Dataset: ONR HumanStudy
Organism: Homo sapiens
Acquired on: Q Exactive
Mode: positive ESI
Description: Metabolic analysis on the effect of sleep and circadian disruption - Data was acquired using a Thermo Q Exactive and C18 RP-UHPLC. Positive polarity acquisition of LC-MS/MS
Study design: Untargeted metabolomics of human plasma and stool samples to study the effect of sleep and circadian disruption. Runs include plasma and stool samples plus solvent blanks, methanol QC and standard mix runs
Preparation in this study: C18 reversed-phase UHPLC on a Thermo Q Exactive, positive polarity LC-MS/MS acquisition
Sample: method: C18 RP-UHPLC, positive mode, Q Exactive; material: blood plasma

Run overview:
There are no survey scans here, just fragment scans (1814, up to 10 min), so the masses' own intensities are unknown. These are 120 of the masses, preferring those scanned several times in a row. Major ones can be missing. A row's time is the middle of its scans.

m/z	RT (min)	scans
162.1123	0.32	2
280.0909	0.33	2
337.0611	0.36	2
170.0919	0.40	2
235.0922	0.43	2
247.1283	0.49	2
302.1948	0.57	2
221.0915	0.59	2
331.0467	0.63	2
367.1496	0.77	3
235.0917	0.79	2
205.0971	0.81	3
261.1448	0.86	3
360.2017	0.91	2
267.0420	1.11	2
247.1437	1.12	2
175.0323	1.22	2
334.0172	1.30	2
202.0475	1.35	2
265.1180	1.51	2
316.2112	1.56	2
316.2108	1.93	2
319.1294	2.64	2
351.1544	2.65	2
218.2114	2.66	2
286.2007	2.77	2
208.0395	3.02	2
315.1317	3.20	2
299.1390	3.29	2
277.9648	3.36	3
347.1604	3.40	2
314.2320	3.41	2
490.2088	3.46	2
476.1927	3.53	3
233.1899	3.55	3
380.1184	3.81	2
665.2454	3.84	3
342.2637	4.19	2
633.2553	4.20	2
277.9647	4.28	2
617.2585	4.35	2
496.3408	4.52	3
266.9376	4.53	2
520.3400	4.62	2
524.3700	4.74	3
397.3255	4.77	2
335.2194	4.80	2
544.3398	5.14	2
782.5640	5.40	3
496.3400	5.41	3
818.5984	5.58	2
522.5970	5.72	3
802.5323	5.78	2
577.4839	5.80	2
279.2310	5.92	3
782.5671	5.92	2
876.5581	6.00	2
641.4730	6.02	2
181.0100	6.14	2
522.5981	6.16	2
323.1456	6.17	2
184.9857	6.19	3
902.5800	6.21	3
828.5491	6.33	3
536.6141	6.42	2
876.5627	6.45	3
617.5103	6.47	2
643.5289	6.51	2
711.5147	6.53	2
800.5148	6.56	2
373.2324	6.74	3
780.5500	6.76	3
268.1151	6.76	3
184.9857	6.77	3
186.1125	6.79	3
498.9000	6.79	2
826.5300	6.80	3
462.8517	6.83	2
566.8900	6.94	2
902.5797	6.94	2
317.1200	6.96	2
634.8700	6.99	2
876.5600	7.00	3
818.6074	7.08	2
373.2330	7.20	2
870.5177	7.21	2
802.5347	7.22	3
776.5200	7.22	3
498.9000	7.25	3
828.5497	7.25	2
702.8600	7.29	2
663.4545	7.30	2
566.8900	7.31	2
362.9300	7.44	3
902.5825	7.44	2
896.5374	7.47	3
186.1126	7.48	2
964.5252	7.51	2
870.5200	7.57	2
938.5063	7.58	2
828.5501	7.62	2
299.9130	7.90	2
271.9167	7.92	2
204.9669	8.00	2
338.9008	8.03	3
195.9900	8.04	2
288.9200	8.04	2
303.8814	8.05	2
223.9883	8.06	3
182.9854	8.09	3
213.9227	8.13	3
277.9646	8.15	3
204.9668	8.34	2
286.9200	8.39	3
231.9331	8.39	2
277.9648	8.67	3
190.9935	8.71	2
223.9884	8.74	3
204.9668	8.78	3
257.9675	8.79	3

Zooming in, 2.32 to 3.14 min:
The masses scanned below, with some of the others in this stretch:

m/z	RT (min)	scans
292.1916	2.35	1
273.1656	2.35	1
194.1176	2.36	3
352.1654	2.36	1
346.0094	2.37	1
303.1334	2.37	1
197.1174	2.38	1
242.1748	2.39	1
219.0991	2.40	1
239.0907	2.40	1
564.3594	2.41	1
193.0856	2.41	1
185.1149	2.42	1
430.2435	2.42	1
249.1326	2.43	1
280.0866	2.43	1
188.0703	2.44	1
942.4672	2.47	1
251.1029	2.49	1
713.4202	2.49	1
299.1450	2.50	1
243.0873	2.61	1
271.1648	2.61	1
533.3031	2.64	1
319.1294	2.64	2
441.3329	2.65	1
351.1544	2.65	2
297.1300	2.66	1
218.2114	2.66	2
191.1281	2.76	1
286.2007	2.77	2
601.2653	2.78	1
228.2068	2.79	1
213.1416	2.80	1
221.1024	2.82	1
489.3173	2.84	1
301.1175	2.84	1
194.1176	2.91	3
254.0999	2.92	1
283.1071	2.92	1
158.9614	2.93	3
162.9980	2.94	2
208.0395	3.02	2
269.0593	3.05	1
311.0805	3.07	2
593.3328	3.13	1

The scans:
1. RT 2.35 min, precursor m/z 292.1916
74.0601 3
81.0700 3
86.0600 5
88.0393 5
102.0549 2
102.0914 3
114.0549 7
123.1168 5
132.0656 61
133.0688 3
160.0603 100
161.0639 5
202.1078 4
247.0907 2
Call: Fragments with one fitting formula: 132.0656 C5H10NO3+, 114.0549 C5H8NO2+, 88.0393 C3H6NO2+, 86.0600 C4H8NO+. Formula: undetermined. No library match.

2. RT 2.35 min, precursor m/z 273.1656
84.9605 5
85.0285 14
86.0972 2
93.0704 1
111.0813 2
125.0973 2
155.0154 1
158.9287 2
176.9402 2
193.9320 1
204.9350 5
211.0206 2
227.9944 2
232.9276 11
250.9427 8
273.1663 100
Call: Reads as inorganic or metal-containing ion. A better scan would help confirm this.

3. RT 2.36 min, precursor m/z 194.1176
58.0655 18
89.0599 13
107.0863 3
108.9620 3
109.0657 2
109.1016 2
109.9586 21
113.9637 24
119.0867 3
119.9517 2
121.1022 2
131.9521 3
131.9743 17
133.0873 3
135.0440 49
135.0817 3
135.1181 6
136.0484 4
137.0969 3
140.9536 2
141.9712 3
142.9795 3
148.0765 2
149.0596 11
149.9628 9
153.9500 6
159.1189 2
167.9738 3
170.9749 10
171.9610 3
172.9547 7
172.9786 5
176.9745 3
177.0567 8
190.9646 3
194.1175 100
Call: Losses from the precursor: C2H7N to 149.0596, C3H9N to 135.0440. The ion is C11H16NO2+.

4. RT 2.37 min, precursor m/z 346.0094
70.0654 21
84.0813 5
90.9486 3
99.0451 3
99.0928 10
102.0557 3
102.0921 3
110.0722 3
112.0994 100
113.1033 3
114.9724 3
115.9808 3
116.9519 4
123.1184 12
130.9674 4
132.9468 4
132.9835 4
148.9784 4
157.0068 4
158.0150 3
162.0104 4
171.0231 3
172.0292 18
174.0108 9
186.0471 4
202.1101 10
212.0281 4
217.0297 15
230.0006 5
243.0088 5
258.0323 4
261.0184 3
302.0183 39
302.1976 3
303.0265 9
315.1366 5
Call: Reads as iron adduct ion (FeC10H14N2O8+). A better scan would help confirm this.

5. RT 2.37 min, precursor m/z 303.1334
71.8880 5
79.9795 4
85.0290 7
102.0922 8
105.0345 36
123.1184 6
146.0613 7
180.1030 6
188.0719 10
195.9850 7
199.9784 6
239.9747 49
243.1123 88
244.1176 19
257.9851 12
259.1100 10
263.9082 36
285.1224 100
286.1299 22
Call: Losses from the precursor: H2O to 285.1224, C2H4O2 to 243.1123. Best ion formula, uncertain: C16H19N2O4+. The call may need more than this one scan.

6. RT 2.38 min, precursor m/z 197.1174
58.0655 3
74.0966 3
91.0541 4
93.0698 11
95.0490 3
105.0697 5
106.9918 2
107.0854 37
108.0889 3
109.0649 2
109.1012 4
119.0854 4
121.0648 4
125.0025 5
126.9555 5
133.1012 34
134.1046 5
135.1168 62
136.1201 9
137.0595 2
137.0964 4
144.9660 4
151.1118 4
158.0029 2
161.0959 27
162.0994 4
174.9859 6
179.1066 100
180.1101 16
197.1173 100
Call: Putatively Loliolide (C11H16O3, [M+H]+): CC1(C)CC(O)CC2(C)OC(=O)C=C12. Class: Organoheterocyclic compounds / Benzofurans.

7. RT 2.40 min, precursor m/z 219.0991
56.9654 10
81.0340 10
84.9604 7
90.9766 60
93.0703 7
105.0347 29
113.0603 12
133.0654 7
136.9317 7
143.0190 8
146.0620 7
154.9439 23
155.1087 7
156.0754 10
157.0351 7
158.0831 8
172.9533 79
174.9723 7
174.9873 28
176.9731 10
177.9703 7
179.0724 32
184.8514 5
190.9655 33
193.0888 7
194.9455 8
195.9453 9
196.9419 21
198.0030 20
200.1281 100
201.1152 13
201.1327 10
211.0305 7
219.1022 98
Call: Appears at about the same time as scan 6, and together they fit one molecule, C11H16O3, as [M+H]+ there and [M+Na]+ here. From this scan alone: Fragments with one fitting formula: 113.0603 C6H9O2+, 93.0703 C7H9+, 81.0340 C5H5O+. Formula: undetermined. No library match.

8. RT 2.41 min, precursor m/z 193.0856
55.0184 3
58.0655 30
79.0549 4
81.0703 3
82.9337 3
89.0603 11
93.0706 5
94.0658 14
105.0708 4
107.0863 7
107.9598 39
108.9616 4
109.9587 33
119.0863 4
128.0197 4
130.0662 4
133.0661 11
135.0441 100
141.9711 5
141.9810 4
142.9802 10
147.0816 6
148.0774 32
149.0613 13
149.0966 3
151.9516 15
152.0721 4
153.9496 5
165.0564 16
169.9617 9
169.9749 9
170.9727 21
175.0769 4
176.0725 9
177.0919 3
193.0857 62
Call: The ion is C11H13O3+. Possibly formed in the source. Some main peaks are unassigned, so the spectrum may be mixed.

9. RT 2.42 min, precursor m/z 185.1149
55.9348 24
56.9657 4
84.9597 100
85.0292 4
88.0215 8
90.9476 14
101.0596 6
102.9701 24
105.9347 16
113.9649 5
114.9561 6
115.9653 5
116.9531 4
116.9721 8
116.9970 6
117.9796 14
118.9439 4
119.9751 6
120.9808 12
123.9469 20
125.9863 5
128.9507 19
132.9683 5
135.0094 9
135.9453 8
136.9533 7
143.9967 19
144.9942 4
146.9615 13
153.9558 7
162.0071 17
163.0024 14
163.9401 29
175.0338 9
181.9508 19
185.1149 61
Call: Best ion formula, uncertain: C8H18NaO3+. Another ion of the same compound would help confirm this. Some main peaks are unassigned, so the spectrum may be mixed.

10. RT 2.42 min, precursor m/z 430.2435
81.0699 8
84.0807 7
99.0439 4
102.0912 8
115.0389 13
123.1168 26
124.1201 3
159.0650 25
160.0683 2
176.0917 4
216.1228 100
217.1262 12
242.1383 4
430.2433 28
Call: Likely COC(=O)CCC(=O)OCCN1C(C)(C)CC(OC(=O)CCC(=O)OC)CC1(C)C (C21H35NO8, [M+H]+).
Structure candidates for C21H35NO8 [M+H]+, most likely first: 78% COC(=O)CCC(=O)OCCN1C(C)(C)CC(OC(=O)CCC(=O)OC)CC1(C)C; 22% not listed

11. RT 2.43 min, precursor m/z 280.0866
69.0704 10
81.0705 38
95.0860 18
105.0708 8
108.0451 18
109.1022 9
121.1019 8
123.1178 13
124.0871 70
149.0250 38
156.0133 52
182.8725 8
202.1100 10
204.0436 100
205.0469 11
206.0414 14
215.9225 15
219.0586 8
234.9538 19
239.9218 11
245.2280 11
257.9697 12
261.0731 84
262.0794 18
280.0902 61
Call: Best ion formula, uncertain: C12H16NaO6+. What was isolated is the M+1 isotope of that ion.

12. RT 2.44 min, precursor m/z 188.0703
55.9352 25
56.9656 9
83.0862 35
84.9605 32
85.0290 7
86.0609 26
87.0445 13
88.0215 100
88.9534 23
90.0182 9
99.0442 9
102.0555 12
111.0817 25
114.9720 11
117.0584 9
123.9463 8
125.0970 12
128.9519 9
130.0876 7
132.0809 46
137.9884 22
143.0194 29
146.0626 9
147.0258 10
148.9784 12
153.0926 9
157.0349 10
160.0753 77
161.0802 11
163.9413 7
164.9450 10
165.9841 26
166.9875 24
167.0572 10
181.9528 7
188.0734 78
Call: Losses from the precursor: CO to 160.0753. Fragments with one fitting formula: 132.0809 C9H10N+, 125.0970 C8H13O+, 87.0445 C4H7O2+, 86.0609 C4H8NO+, 85.0290 C4H5O2+. Formula: undetermined. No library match.

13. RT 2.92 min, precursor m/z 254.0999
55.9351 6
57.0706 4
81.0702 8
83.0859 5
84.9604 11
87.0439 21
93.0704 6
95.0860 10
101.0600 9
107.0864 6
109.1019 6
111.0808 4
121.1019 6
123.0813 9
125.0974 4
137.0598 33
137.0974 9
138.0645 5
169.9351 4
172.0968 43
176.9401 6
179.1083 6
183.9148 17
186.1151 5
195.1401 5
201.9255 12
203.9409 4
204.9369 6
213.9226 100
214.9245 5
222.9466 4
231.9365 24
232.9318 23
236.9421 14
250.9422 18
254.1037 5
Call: Peaks explained: 172.0968 C8H14NO3+, 137.0598 C8H9O2+, 123.0813 C8H11O+, 101.0600 C5H9O2+, 95.0860 C7H11+, 87.0439 C4H7O2+. Best ion formula, uncertain: C10H17NNaO5+. Some main peaks are unassigned, so the spectrum may be mixed.

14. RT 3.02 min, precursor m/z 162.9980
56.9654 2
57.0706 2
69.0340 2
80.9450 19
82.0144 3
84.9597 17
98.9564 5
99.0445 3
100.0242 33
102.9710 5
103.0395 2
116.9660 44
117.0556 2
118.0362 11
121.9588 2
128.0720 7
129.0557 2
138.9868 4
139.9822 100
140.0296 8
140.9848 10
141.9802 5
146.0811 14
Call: Reads as inorganic or metal-containing ion. A better scan would help confirm this.

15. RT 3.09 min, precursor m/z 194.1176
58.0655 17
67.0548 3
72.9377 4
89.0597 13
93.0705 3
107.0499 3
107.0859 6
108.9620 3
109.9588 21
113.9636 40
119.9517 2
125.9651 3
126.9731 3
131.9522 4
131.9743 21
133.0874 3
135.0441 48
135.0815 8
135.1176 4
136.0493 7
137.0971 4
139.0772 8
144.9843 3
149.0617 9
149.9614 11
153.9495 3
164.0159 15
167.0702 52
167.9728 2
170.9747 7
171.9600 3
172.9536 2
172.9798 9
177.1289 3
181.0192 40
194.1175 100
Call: Losses from the precursor: C3H9N to 135.0441. Likely formula C11H15NO2 ([M+H]+, ion C11H16NO2+). Some main peaks are unassigned, so the spectrum may be mixed.

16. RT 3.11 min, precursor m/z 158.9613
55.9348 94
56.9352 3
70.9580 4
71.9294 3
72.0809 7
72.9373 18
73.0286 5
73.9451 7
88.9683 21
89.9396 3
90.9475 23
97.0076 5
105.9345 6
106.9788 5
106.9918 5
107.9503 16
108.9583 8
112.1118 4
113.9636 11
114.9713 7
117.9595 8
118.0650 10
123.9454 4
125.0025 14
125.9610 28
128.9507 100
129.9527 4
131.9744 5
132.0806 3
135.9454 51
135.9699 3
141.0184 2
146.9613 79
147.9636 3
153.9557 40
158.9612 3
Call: Reads as salt cluster ion.

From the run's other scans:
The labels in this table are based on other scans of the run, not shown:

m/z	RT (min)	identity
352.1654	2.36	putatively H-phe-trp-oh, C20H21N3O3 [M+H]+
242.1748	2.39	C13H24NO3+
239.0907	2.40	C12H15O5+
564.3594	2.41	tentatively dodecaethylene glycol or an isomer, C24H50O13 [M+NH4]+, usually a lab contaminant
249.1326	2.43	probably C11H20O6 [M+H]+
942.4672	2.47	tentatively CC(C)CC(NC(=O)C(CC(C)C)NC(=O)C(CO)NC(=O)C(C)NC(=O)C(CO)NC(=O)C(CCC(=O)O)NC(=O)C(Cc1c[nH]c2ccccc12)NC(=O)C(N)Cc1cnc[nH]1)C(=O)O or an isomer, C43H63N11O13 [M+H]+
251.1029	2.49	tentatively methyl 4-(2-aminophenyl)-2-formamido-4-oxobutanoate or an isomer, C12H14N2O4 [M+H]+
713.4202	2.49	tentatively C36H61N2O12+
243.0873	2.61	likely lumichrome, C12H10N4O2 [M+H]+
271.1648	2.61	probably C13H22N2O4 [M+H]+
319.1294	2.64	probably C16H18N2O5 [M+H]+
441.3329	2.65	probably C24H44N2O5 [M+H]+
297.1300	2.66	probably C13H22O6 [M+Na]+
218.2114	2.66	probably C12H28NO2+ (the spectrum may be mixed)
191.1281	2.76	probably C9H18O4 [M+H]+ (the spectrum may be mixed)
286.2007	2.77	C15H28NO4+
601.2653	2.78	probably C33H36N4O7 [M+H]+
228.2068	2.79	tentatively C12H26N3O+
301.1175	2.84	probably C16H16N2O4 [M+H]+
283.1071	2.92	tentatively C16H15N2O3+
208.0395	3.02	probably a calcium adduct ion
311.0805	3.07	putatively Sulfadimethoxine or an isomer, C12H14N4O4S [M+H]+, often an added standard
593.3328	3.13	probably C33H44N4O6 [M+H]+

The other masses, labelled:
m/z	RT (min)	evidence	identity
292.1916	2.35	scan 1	unlabelled
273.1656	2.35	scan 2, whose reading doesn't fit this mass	unlabelled
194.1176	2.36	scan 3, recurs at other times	probably C11H16NO2+ (perhaps background, or a peak's tail)
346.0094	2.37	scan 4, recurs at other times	probably an iron adduct ion (perhaps background, or a peak's tail)
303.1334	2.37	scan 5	tentatively C16H19N2O4+
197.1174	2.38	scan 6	putatively Loliolide, C11H16O3 [M+H]+
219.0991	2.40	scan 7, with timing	probably [M+Na]+ of the molecule that gives 197.1174 (putatively Loliolide)
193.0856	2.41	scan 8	probably C11H13O3+ (the spectrum may be mixed)
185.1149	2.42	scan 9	tentatively C8H18NaO3+ (the spectrum may be mixed)
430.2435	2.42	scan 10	likely COC(=O)CCC(=O)OCCN1C(C)(C)CC(OC(=O)CCC(=O)OC)CC1(C)C, C21H35NO8 [M+H]+, usually a lab contaminant
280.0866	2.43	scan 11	perhaps an isotope peak of C12H16NaO6+
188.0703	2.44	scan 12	unlabelled
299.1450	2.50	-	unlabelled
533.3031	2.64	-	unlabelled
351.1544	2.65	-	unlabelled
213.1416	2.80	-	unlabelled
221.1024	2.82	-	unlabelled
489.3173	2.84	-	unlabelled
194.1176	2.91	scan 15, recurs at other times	probably C11H15NO2 [M+H]+ (the spectrum may be mixed) (perhaps background, or a peak's tail)
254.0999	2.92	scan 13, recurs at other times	tentatively C10H17NNaO5+ (the spectrum may be mixed) (perhaps background, or a peak's tail)
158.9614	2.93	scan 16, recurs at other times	probably a salt cluster ion (perhaps background, or a peak's tail)
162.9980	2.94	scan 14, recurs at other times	probably an inorganic or metal-containing ion (perhaps background, or a peak's tail)
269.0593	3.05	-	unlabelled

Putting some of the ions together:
- At 2.38 min, 2 masses probably come from one molecule, putatively Loliolide (C11H16O3): 197.1174 [M+H]+ and 219.0991 [M+Na]+.